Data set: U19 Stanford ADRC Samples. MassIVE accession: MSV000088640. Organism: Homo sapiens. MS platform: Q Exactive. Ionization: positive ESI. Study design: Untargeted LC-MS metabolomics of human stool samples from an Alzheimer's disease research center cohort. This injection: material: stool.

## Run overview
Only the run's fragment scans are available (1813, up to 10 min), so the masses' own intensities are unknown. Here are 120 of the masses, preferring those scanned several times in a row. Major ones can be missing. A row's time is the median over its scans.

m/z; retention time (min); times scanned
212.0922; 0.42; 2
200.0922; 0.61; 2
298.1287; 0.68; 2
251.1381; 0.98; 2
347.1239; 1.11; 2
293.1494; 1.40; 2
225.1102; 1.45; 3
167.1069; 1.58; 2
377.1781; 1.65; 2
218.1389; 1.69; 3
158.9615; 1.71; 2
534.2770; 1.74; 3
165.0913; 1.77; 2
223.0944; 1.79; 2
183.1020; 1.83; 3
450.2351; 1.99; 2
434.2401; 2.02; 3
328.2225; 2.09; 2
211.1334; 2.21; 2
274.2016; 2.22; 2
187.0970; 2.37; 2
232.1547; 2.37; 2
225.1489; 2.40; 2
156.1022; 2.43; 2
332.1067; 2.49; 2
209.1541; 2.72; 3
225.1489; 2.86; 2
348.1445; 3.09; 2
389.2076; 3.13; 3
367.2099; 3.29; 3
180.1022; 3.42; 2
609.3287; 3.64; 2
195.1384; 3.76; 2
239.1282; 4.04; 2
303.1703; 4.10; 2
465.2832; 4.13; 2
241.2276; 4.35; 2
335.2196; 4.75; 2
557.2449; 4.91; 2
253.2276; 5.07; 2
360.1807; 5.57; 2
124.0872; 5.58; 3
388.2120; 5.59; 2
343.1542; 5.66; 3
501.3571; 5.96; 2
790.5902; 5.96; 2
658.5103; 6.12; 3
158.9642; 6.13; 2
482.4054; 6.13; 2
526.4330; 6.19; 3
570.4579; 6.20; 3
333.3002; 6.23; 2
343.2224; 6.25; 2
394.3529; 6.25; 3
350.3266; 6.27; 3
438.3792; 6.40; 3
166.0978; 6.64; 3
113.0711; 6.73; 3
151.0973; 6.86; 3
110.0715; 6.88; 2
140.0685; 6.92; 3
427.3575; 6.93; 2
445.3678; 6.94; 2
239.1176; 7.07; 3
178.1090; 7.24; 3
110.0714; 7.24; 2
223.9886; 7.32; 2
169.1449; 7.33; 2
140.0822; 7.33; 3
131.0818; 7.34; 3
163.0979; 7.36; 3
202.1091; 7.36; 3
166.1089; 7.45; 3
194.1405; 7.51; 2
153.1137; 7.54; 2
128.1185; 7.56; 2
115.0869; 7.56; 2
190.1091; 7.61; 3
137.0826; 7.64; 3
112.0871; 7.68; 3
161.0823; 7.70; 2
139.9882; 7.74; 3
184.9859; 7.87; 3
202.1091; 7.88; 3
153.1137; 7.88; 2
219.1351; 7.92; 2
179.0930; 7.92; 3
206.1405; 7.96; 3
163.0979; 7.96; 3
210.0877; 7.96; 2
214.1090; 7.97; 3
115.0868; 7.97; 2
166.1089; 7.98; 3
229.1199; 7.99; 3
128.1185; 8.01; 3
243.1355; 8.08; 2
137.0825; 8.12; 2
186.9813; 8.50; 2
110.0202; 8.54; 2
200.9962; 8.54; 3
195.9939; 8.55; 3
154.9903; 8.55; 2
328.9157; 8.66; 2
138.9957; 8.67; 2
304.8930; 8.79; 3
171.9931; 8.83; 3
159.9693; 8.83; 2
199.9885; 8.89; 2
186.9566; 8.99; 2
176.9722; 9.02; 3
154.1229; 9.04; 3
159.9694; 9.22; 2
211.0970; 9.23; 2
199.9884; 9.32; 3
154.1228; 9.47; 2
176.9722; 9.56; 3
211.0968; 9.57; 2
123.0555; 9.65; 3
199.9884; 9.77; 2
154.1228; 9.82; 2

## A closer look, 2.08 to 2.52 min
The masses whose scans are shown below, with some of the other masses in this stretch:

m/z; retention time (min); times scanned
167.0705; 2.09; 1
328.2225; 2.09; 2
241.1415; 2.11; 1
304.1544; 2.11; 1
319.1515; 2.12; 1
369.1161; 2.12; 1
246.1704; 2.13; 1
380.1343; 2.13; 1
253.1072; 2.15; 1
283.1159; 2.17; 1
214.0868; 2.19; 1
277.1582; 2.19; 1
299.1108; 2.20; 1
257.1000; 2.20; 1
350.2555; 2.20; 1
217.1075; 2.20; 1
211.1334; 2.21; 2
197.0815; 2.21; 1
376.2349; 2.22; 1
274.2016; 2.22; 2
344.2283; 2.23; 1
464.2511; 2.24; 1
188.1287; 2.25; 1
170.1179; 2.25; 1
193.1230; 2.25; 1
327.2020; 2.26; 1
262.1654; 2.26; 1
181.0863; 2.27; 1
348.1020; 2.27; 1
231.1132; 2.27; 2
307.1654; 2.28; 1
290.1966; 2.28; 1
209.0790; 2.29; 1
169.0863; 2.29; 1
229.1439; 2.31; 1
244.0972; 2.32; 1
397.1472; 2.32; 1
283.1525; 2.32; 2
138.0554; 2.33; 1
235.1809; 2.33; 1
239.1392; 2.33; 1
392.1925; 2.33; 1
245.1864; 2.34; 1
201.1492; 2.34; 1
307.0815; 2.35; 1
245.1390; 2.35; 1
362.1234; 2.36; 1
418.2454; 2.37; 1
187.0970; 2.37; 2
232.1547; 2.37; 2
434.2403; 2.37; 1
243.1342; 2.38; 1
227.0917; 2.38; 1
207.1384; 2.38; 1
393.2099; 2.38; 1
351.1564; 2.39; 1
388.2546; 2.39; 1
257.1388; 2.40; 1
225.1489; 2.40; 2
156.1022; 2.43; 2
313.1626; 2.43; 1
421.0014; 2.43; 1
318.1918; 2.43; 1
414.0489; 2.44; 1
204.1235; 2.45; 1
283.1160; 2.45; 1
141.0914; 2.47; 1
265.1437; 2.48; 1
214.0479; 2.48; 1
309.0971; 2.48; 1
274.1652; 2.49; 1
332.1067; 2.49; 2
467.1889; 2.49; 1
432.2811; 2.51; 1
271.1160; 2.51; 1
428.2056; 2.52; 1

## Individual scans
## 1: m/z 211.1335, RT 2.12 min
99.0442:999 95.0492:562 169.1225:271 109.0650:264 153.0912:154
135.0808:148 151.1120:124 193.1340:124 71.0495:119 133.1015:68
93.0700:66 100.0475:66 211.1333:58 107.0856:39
Ion formula C12H19O3+; adduct and structure open. Confidence 1.00.
Peaks: 211.1333 = C12H19O3+ precursor; 169.1225 = C10H17O2+ (C2H2O lost); 153.0912 = C9H13O2+ (C3H6O lost); 151.1120 = C10H15O+ (C2H4O2 lost); 135.0808 = C9H11O+ (C3H8O2 lost); 133.1015 = C10H13+ (C2H6O3 lost); 109.0650 = C7H9O+; 99.0442 = C5H7O2+; 95.0492 = C6H7O+; 93.0700 = C7H9+; 71.0495 = C4H7O+

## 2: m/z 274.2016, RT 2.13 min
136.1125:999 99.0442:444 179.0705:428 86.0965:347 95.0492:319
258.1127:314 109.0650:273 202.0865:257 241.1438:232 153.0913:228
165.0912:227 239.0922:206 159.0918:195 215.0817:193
Best ion formula, uncertain: C14H28NO4+. Confidence 0.83.
Peaks: 136.1125 = C9H14N+; 109.0650 = C7H9O+; 99.0442 = C5H7O2+; 95.0492 = C6H7O+; 86.0965 = C5H12N+

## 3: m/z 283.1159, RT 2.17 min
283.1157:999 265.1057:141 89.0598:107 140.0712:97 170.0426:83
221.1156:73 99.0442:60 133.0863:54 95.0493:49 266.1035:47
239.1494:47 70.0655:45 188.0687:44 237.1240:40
Losses from the precursor: H2O to 265.1057. By mass alone: 140.0712 C7H10NO2+, 133.0863 C6H13O3+, 99.0442 C5H7O2+, 95.0493 C6H7O+, 89.0598 C4H9O2+, 70.0655 C4H8N+. No confident formula. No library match.

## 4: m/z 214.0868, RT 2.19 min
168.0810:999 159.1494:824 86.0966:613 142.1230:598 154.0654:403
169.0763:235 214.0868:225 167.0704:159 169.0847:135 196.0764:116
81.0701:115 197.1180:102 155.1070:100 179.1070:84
Likely formula C13H11NO2 ([M+H]+, ion C13H12NO2+).

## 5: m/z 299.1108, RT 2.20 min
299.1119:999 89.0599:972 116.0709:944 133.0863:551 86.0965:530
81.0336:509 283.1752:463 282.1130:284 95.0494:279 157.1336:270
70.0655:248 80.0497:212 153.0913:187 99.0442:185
By mass alone: 133.0863 C6H13O3+, 116.0709 C5H10NO2+, 99.0442 C5H7O2+, 95.0494 C6H7O+, 89.0599 C4H9O2+, 86.0965 C5H12N+, 81.0336 C5H5O+, 80.0497 C5H6N+, 70.0655 C4H8N+. No confident formula. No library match.

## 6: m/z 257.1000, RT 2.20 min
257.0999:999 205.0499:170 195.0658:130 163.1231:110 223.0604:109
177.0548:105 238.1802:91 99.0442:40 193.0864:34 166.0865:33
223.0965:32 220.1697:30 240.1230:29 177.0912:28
Ion formula C10H18NaO6+; adduct and structure open. Another ion of the same compound would help confirm this.

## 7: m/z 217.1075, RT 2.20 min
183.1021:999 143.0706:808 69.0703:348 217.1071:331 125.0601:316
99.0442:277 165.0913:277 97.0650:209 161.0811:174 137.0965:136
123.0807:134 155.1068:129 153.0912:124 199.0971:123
Ion formula C10H17O5+; adduct and structure open. Confidence 0.92.
Peaks: 217.1071 = C10H17O5+ precursor; 199.0971 = C10H15O4+ (H2O lost); 161.0811 = C7H13O4+ (C3H4O lost); 155.1068 = C9H15O2+ (CH2O3 lost); 153.0912 = C9H13O2+ (CH2O2 + H2O lost); 143.0706 = C7H11O3+ (C3H6O2 lost); 137.0965 = C9H13O+ (CH4O4 lost); 125.0601 = C7H9O2+ (C3H8O3 lost); 123.0807 = C8H11O+ (C2H6O4 lost); 99.0442 = C5H7O2+; 97.0650 = C6H9O+; 69.0703 = C5H9+

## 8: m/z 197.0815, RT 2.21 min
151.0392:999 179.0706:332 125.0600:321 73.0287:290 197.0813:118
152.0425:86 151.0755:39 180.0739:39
[M+H]+ of C10H12O4; best candidate, uncertain: beta-Hydroxypropiovanillone, COc1cc(C(=O)CCO)ccc1O. Confidence 0.57. Class: Organooxygen compounds.
Possible structures for C10H12O4 [M+H]+ (probability): beta-Hydroxypropiovanillone, COc1cc(C(=O)CCO)ccc1O: 57%; 3-hydroxy-1-(3-hydroxy-4-methoxyphenyl)propan-1-one, COc1ccc(C(=O)CCO)cc1O: 3%; not listed: 40%
Peaks: 197.0813 = C10H13O4+ precursor; 179.0706 = C10H11O3+ (H2O lost); 151.0392 = C8H7O3+ (C2H6O lost); 125.0600 = C7H9O2+ (C3H4O2 lost); 73.0287 = C3H5O2+

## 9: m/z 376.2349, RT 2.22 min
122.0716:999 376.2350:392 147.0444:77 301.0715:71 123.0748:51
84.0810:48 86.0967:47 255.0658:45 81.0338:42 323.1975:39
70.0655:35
Likely formula C19H29N5O3 ([M+H]+, ion C19H30N5O3+). Confidence 0.88.
Possible structures for C19H29N5O3 [M+H]+ (probability): CC1(C)CC(=O)N(CCCCN2CCN(c3ncccn3)CC2)C(=O)C1O: 14%; CC1(CO)CC(=O)N(CCCCN2CCN(c3ncccn3)CC2)C(=O)C1 (in silico): 5%; CC1(C)CC(=O)N(CCC(O)CN2CCN(c3ncccn3)CC2)C(=O)C1 (in silico): 4%; CC1(C)CC(=O)N(CC(O)CCN2CCN(c3ncccn3)CC2)C(=O)C1 (in silico): 3%; not listed: 74%
Peaks: 376.2350 = C19H30N5O3+ precursor; 147.0444 = C9H7O2+; 122.0716 = C6H8N3+; 86.0967 = C5H12N+; 84.0810 = C5H10N+; 81.0338 = C5H5O+

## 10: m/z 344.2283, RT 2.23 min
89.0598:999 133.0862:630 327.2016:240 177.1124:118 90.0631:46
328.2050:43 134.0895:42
Best structure, with high confidence: heptaethylene glycol, OCCOCCOCCOCCOCCOCCOCCO (C14H30O8, [M+NH4]+). Confidence 0.96. Class: Organooxygen compounds.
Possible structures for C14H30O8 [M+NH4]+ (probability): heptaethylene glycol, OCCOCCOCCOCCOCCOCCOCCO: 96%; not listed: 4%
Peaks: 327.2016 = C14H31O8+ (NH3 lost); 177.1124 = C8H17O4+ (piece *CCOCCOCCOCCO); 133.0862 = C6H13O3+ (piece *CCOCCOCCO); 89.0598 = C4H9O2+ (piece *CCOCCO)

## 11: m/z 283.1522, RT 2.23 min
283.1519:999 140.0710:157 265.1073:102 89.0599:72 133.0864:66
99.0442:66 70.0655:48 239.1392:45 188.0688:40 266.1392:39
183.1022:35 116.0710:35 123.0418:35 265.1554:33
By mass alone: 133.0864 C6H13O3+, 116.0710 C5H10NO2+, 99.0442 C5H7O2+, 89.0599 C4H9O2+, 70.0655 C4H8N+. No confident formula. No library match.

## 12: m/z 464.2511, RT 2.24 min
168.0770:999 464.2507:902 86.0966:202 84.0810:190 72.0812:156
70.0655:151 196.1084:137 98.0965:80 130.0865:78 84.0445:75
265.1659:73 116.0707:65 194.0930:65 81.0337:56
By mass alone: 168.0770 C7H10N3O2+, 130.0865 C6H12NO2+, 116.0707 C5H10NO2+, 98.0965 C6H12N+, 86.0966 C5H12N+, 84.0810 C5H10N+, 84.0445 C4H6NO+, 81.0337 C5H5O+, 72.0812 C4H10N+, 70.0655 C4H8N+. Tentative formulas, best first: C22H34N5O6+, score 0.10. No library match.

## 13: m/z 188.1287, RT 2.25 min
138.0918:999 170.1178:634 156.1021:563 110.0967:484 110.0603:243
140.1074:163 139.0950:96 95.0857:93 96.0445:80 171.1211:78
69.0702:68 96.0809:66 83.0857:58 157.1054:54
Ion formula C9H18NO3+; adduct and structure open. Confidence 1.00.
Peaks: 170.1178 = C9H16NO2+ (H2O lost); 156.1021 = C8H14NO2+ (CH4O lost); 140.1074 = C8H14NO+ (CH4O2 lost); 138.0918 = C8H12NO+; 110.0967 = C7H12N+ (C2H6O3 lost); 110.0603 = C6H8NO+; 96.0809 = C6H10N+ (C3H8O3 lost); 96.0445 = C5H6NO+; 95.0857 = C7H11+ (C2H7NO3 lost); 83.0857 = C6H11+; 69.0702 = C5H9+

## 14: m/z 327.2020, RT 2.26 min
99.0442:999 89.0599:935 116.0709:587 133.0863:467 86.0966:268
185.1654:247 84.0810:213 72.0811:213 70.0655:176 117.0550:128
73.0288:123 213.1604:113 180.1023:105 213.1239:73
Elutes with scan 10, and the two masses fit one molecule, C14H30O8, as [M+NH4]+ there and [M+H]+ here. Without that clue: By mass alone: 133.0863 C6H13O3+, 117.0550 C5H9O3+, 116.0709 C5H10NO2+, 99.0442 C5H7O2+, 89.0599 C4H9O2+, 86.0966 C5H12N+, 84.0810 C5H10N+, 73.0288 C3H5O2+, 72.0811 C4H10N+, 70.0655 C4H8N+. No confident formula. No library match.

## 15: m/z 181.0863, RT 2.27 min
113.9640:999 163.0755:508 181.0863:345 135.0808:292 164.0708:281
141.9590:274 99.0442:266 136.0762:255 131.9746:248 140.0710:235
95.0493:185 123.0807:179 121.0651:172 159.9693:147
Ion formula C10H13O3+; adduct and structure open. Much of the strong signal is not assigned to this ion.

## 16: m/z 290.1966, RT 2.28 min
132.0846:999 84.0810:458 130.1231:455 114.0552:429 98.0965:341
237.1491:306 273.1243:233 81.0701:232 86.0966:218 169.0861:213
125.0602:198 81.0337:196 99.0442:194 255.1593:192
Best ion formula, uncertain: C14H28NO5+. A better scan would help confirm this. Confidence 0.74.
Peaks: 255.1593 = C14H23O4+ (H2O + NH3 lost); 237.1491 = C14H21O3+ (2 H2O + NH3 lost); 130.1231 = C7H16NO+; 125.0602 = C7H9O2+; 114.0552 = C5H8NO2+; 99.0442 = C5H7O2+; 98.0965 = C6H12N+; 86.0966 = C5H12N+; 84.0810 = C5H10N+; 81.0701 = C6H9+; 81.0337 = C5H5O+

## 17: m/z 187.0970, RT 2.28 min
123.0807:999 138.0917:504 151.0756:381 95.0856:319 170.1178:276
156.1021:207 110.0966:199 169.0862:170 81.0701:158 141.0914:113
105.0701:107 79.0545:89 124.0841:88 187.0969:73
Likely formula C9H14O4 ([M+H]+, ion C9H15O4+). Confidence 0.93.
Peaks: 187.0969 = C9H15O4+ precursor; 169.0862 = C9H13O3+ (H2O lost); 151.0756 = C9H11O2+ (2 H2O lost); 141.0914 = C8H13O2+ (CH2O2 lost); 123.0807 = C8H11O+ (CH2O2 + H2O lost); 105.0701 = C8H9+; 95.0856 = C7H11+ (C2H4O4 lost); 81.0701 = C6H9+; 79.0545 = C6H7+

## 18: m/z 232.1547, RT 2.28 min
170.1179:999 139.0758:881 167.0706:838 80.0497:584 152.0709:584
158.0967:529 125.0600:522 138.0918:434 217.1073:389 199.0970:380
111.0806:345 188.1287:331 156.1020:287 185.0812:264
Ion formula C11H22NO4+; adduct and structure open. Confidence 1.00.
Peaks: 188.1287 = C9H18NO3+ (C2H4O lost); 170.1179 = C9H16NO2+ (C2H6O2 lost); 156.1020 = C8H14NO2+ (C3H8O2 lost); 152.0709 = C8H10NO2+; 139.0758 = C8H11O2+; 125.0600 = C7H9O2+; 111.0806 = C7H11O+

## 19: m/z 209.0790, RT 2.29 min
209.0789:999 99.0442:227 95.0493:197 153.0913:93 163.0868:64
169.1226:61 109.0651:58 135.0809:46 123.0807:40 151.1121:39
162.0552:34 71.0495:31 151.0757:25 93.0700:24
Appears at about the same time as scan 17, and the two masses fit one molecule, C9H14O4, as [M+H]+ there and [M+Na]+ here. Without that clue: By mass alone: 123.0807 C8H11O+, 109.0651 C7H9O+, 99.0442 C5H7O2+, 95.0493 C6H7O+, 93.0700 C7H9+, 71.0495 C4H7O+. No confident formula. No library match.

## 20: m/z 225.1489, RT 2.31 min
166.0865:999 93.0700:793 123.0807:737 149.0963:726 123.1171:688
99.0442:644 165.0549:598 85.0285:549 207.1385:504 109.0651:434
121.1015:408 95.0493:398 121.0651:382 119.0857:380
Losses from the precursor: H2O to 207.1385. By mass alone: 149.0963 C10H13O+, 123.1171 C9H15+, 123.0807 C8H11O+, 121.1015 C9H13+, 121.0651 C8H9O+, 119.0857 C9H11+, 109.0651 C7H9O+, 99.0442 C5H7O2+, 95.0493 C6H7O+, 93.0700 C7H9+, 85.0285 C4H5O2+. No confident formula. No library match.

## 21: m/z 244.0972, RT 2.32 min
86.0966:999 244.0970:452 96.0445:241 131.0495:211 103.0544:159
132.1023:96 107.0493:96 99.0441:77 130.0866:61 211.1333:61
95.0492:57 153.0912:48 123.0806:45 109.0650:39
Best ion formula, uncertain: C14H14NO3+.

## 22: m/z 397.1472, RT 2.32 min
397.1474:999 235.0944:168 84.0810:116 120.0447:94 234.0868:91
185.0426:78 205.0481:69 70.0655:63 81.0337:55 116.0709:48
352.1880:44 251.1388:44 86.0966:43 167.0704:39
Losses from the precursor: C6H10O5 to 235.0944. By mass alone: 116.0709 C5H10NO2+, 86.0966 C5H12N+, 84.0810 C5H10N+, 81.0337 C5H5O+, 70.0655 C4H8N+. No confident formula. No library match.

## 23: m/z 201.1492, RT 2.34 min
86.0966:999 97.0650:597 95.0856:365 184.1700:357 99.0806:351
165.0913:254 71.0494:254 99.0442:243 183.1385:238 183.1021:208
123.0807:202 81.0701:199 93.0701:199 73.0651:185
Losses from the precursor: H2O to 183.1385. By mass alone: 99.0806 C6H11O+, 99.0442 C5H7O2+, 97.0650 C6H9O+, 95.0856 C7H11+, 81.0701 C6H9+, 73.0651 C4H9O+, 71.0494 C4H7O+. No confident formula. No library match.

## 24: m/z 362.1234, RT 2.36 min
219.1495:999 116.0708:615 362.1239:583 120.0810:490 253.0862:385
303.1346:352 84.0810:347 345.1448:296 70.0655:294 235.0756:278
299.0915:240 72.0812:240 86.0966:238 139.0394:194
Best ion formula, uncertain: C18H20NO7+. Confidence 0.67.
Peaks: 362.1239 = C18H20NO7+ precursor; 299.0915 = C17H15O5+ (CH5NO2 lost); 253.0862 = C16H13O3+; 235.0756 = C16H11O2+; 139.0394 = C7H7O3+; 120.0810 = C8H10N+; 116.0708 = C5H10NO2+; 86.0966 = C5H12N+; 84.0810 = C5H10N+; 72.0812 = C4H10N+; 70.0655 = C4H8N+

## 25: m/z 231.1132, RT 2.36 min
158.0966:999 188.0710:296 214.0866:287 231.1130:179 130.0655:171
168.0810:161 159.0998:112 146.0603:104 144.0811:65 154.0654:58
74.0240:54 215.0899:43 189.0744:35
Level 2: Tetrahydroharman-3-carboxylic acid | C13H14N2O2 | [M+H]+ | C1(C(=O)O)Cc2c([nH]c3ccccc23)C(C)N1. Class: Harmala alkaloids.
Peaks: 231.1130 = C13H15N2O2+ precursor; 214.0866 = C13H12NO2+ (NH3 lost); 188.0710 = C11H10NO2+ (C2H5N lost); 168.0810 = C12H10N+ (CH5NO2 lost); 158.0966 = C11H12N+ (C2H3NO2 lost); 154.0654 = C11H8N+ (C2H7NO2 lost); 146.0603 = C9H8NO+ (C4H7NO lost); 144.0811 = C10H10N+ (C3H5NO2 lost); 130.0655 = C9H8N+ indolylmethyl (quinolinium); 74.0240 = C2H4NO2+

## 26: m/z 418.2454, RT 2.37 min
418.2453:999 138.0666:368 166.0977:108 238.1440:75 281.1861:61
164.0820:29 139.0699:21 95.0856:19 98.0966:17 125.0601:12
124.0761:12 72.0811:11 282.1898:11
Likely formula C21H31N5O4 ([M+H]+, ion C21H32N5O4+). Confidence 0.96.
Possible structures for C21H31N5O4 [M+H]+ (probability): O=C1CC2(CCCC2)C(O)C(=O)N1CCCCN1CCN(c2ncc(O)cn2)CC1: 39%; O=C1CC2(CCCC2)C(C(=O)NCCCCN2CCN(c3ncc(O)cn3)CC2)O1 (in silico): 7%; not listed: 54%
Peaks: 418.2453 = C21H32N5O4+ precursor; 281.1861 = C15H25N2O3+; 238.1440 = C13H20NO3+; 166.0977 = C8H12N3O+; 164.0820 = C8H10N3O+; 138.0666 = C6H8N3O+; 98.0966 = C6H12N+; 95.0856 = C7H11+

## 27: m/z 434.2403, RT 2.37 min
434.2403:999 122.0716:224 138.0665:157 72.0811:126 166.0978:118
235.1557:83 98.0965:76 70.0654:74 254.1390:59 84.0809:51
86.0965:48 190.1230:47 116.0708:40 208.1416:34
Likely formula C21H31N5O5 ([M+H]+, ion C21H32N5O5+). Confidence 0.74.
Possible structures for C21H31N5O5 [M+H]+ (probability): O=C1CC2(CCC(O)C2)C(O)C(=O)N1CCCCN1CCN(c2ncc(O)cn2)CC1 (in silico): 10%; O=C1CC2(CCC(O)C2)C(O)C(=O)N1CCCCN1CC[N+]([O-])(c2ncccn2)CC1 (in silico): 3%; not listed: 87%
Peaks: 434.2403 = C21H32N5O5+ precursor; 254.1390 = C13H20NO4+; 235.1557 = C12H19N4O+; 208.1416 = C6H18N5O3+; 190.1230 = C12H16NO+; 166.0978 = C8H12N3O+; 138.0665 = C6H8N3O+; 122.0716 = C6H8N3+; 116.0708 = C5H10NO2+; 98.0965 = C6H12N+; 86.0965 = C5H12N+; 84.0809 = C5H10N+; 72.0811 = C4H10N+; 70.0654 = C4H8N+

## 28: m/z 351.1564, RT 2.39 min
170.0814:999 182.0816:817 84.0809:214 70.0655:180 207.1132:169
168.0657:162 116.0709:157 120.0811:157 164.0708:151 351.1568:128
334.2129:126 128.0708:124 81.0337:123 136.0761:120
Tentative formulas, best first: C17H23N2O6+, score 0.54. Under C17H23N2O6+: fragment formulas: 207.1132 C11H15N2O2+, 182.0816 C9H12NO3+, 170.0814 C8H12NO3+, 168.0657 C8H10NO3+, 164.0708 C9H10NO2+, 136.0761 C8H10NO+, 128.0708 C6H10NO2+, 120.0811 C8H10N+, 116.0709 C5H10NO2+, 84.0809 C5H10N+, 81.0337 C5H5O+, 70.0655 C4H8N+. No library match.

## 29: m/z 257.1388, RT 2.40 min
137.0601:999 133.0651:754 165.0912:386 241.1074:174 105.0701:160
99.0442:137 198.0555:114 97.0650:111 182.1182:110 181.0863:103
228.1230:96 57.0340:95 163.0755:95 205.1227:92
Likely formula C13H20O5 ([M+H]+, ion C13H21O5+). Confidence 0.95.
Possible structures for C13H20O5 [M+H]+ (probability): 2-[4-(3-Hydroxypropyl)-2-methoxyphenoxy]-1,3-propanediol, COc1cc(CCCO)ccc1OC(CO)CO: 17%; not listed: 83%
Peaks: 241.1074 = C12H17O5+ (CH4 lost); 181.0863 = C10H13O3+ (C3H8O2 lost); 165.0912 = C10H13O2+ (C3H8O3 lost); 163.0755 = C10H11O2+; 137.0601 = C8H9O2+; 133.0651 = C9H9O+; 105.0701 = C8H9+; 99.0442 = C5H7O2+; 97.0650 = C6H9O+; 57.0340 = C3H5O+

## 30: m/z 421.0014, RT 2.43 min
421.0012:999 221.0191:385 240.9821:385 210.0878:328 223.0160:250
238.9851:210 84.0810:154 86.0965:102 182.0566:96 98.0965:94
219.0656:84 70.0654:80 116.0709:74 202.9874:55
By mass alone: 116.0709 C5H10NO2+, 98.0965 C6H12N+, 86.0965 C5H12N+, 84.0810 C5H10N+, 70.0654 C4H8N+. No confident formula. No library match.

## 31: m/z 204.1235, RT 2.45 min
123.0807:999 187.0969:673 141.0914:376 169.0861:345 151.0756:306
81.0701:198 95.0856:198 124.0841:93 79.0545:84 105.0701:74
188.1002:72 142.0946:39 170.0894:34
Appears at about the same time as scan 17, and the two masses fit one molecule, C9H14O4, as [M+H]+ there and [M+NH4]+ here. So this ion is probably C9H18NO4+.
Peaks: 187.0969 = C9H15O4+ (NH3 lost); 169.0861 = C9H13O3+ (H2O + NH3 lost); 151.0756 = C9H11O2+ (2 H2O + NH3 lost); 141.0914 = C8H13O2+ (CH5NO2 lost); 123.0807 = C8H11O+; 105.0701 = C8H9+; 95.0856 = C7H11+; 81.0701 = C6H9+; 79.0545 = C6H7+

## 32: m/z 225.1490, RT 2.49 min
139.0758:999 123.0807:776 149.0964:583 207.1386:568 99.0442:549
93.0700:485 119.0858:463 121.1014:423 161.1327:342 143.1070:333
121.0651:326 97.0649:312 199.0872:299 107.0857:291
Ion formula C13H21O3+; adduct and structure open. Confidence 1.00.
Peaks: 207.1386 = C13H19O2+ (H2O lost); 161.1327 = C12H17+ (CH2O2 + H2O lost); 149.0964 = C10H13O+ (C3H8O2 lost); 143.1070 = C8H15O2+ (C5H6O lost); 139.0758 = C8H11O2+ (C5H10O lost); 123.0807 = C8H11O+; 121.1014 = C9H13+; 121.0651 = C8H9O+; 119.0858 = C9H11+; 107.0857 = C8H11+; 99.0442 = C5H7O2+; 97.0649 = C6H9O+; 93.0700 = C7H9+

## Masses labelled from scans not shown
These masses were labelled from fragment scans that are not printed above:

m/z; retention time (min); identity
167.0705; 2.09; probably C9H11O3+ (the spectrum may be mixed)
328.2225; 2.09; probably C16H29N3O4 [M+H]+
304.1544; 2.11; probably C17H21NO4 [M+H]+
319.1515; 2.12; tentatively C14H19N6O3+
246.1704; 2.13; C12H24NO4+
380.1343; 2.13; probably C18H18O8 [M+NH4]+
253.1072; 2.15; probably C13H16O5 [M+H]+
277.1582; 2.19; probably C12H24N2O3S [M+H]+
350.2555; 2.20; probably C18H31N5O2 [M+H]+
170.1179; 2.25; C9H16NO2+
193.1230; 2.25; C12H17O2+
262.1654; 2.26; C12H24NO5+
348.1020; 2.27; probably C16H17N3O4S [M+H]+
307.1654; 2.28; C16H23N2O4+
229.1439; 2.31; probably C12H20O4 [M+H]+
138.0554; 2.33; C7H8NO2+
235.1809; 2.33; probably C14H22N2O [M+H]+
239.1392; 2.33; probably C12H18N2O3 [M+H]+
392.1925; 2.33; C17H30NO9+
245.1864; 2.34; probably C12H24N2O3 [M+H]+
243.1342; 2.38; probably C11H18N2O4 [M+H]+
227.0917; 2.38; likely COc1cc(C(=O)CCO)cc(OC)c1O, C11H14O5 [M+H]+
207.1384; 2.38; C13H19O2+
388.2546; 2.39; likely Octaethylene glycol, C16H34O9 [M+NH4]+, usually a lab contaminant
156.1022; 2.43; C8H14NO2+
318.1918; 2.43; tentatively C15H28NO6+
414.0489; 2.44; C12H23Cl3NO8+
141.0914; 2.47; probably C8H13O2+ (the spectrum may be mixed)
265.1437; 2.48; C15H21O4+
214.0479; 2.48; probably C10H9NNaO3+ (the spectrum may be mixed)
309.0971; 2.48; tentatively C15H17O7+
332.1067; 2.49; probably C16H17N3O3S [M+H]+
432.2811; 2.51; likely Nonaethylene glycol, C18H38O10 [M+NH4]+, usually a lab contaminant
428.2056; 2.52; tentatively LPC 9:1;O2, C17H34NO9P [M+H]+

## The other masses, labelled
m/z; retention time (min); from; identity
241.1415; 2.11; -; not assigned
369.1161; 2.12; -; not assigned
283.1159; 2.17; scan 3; not assigned
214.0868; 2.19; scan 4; probably C13H11NO2 [M+H]+
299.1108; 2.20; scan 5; not assigned
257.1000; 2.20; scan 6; probably C10H18NaO6+
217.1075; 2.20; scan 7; C10H17O5+
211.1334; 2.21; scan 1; C12H19O3+
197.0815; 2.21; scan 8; tentatively beta-Hydroxypropiovanillone, C10H12O4 [M+H]+
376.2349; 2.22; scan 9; probably C19H29N5O3 [M+H]+
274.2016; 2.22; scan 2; tentatively C14H28NO4+
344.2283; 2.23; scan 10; heptaethylene glycol, C14H30O8 [M+NH4]+, usually a lab contaminant
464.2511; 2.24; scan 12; not assigned
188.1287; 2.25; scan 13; C9H18NO3+
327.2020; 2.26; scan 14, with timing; probably [M+H]+ of the molecule that gives 344.2283 (heptaethylene glycol), usually a lab contaminant
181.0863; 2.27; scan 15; probably C10H13O3+ (the spectrum may be mixed), in a PEG-type series, so probably a contaminant
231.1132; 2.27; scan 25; putatively Tetrahydroharman-3-carboxylic acid, C13H14N2O2 [M+H]+
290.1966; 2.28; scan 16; tentatively C14H28NO5+
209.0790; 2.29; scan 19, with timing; probably [M+Na]+ of the molecule that gives 187.0970 (C9H14O4)
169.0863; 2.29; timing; probably [M+H-H2O]+ of the molecule that gives 187.0970 (C9H14O4)
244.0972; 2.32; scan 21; tentatively C14H14NO3+
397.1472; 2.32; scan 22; not assigned
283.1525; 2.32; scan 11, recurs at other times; not assigned (perhaps background, or a peak's tail)
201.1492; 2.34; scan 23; not assigned
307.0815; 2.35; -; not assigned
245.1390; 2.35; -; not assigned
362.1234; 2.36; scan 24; tentatively C18H20NO7+
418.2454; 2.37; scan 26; probably C21H31N5O4 [M+H]+
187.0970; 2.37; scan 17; probably C9H14O4 [M+H]+
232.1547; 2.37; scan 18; C11H22NO4+
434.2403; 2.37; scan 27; probably C21H31N5O5 [M+H]+
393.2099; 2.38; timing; probably [M+Na]+ of the molecule that gives 388.2546 (likely Octaethylene glycol), usually a lab contaminant
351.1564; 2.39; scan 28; not assigned
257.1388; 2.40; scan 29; probably C13H20O5 [M+H]+
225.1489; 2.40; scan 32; C13H21O3+
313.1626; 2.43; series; probably a PEG-type polymer or detergent, one of a series with steps of C2H4O
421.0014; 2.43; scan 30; not assigned
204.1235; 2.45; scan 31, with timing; probably [M+NH4]+ of the molecule that gives 187.0970 (C9H14O4)
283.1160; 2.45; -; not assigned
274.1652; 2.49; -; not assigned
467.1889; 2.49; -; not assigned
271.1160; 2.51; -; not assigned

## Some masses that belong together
- At 2.23 min, 2 masses probably come from one molecule, heptaethylene glycol (C14H30O8), usually a lab contaminant: 344.2283 [M+NH4]+ and 327.2020 [M+H]+.
- At 2.37 min, 4 masses probably come from one molecule, C9H14O4: 187.0970 [M+H]+, 209.0790 [M+Na]+, 204.1235 [M+NH4]+ and 169.0863 [M+H-H2O]+.
- At 2.39 min, 2 masses probably come from one molecule, likely Octaethylene glycol (C16H34O9), usually a lab contaminant: 388.2546 [M+NH4]+ and 393.2099 [M+Na]+.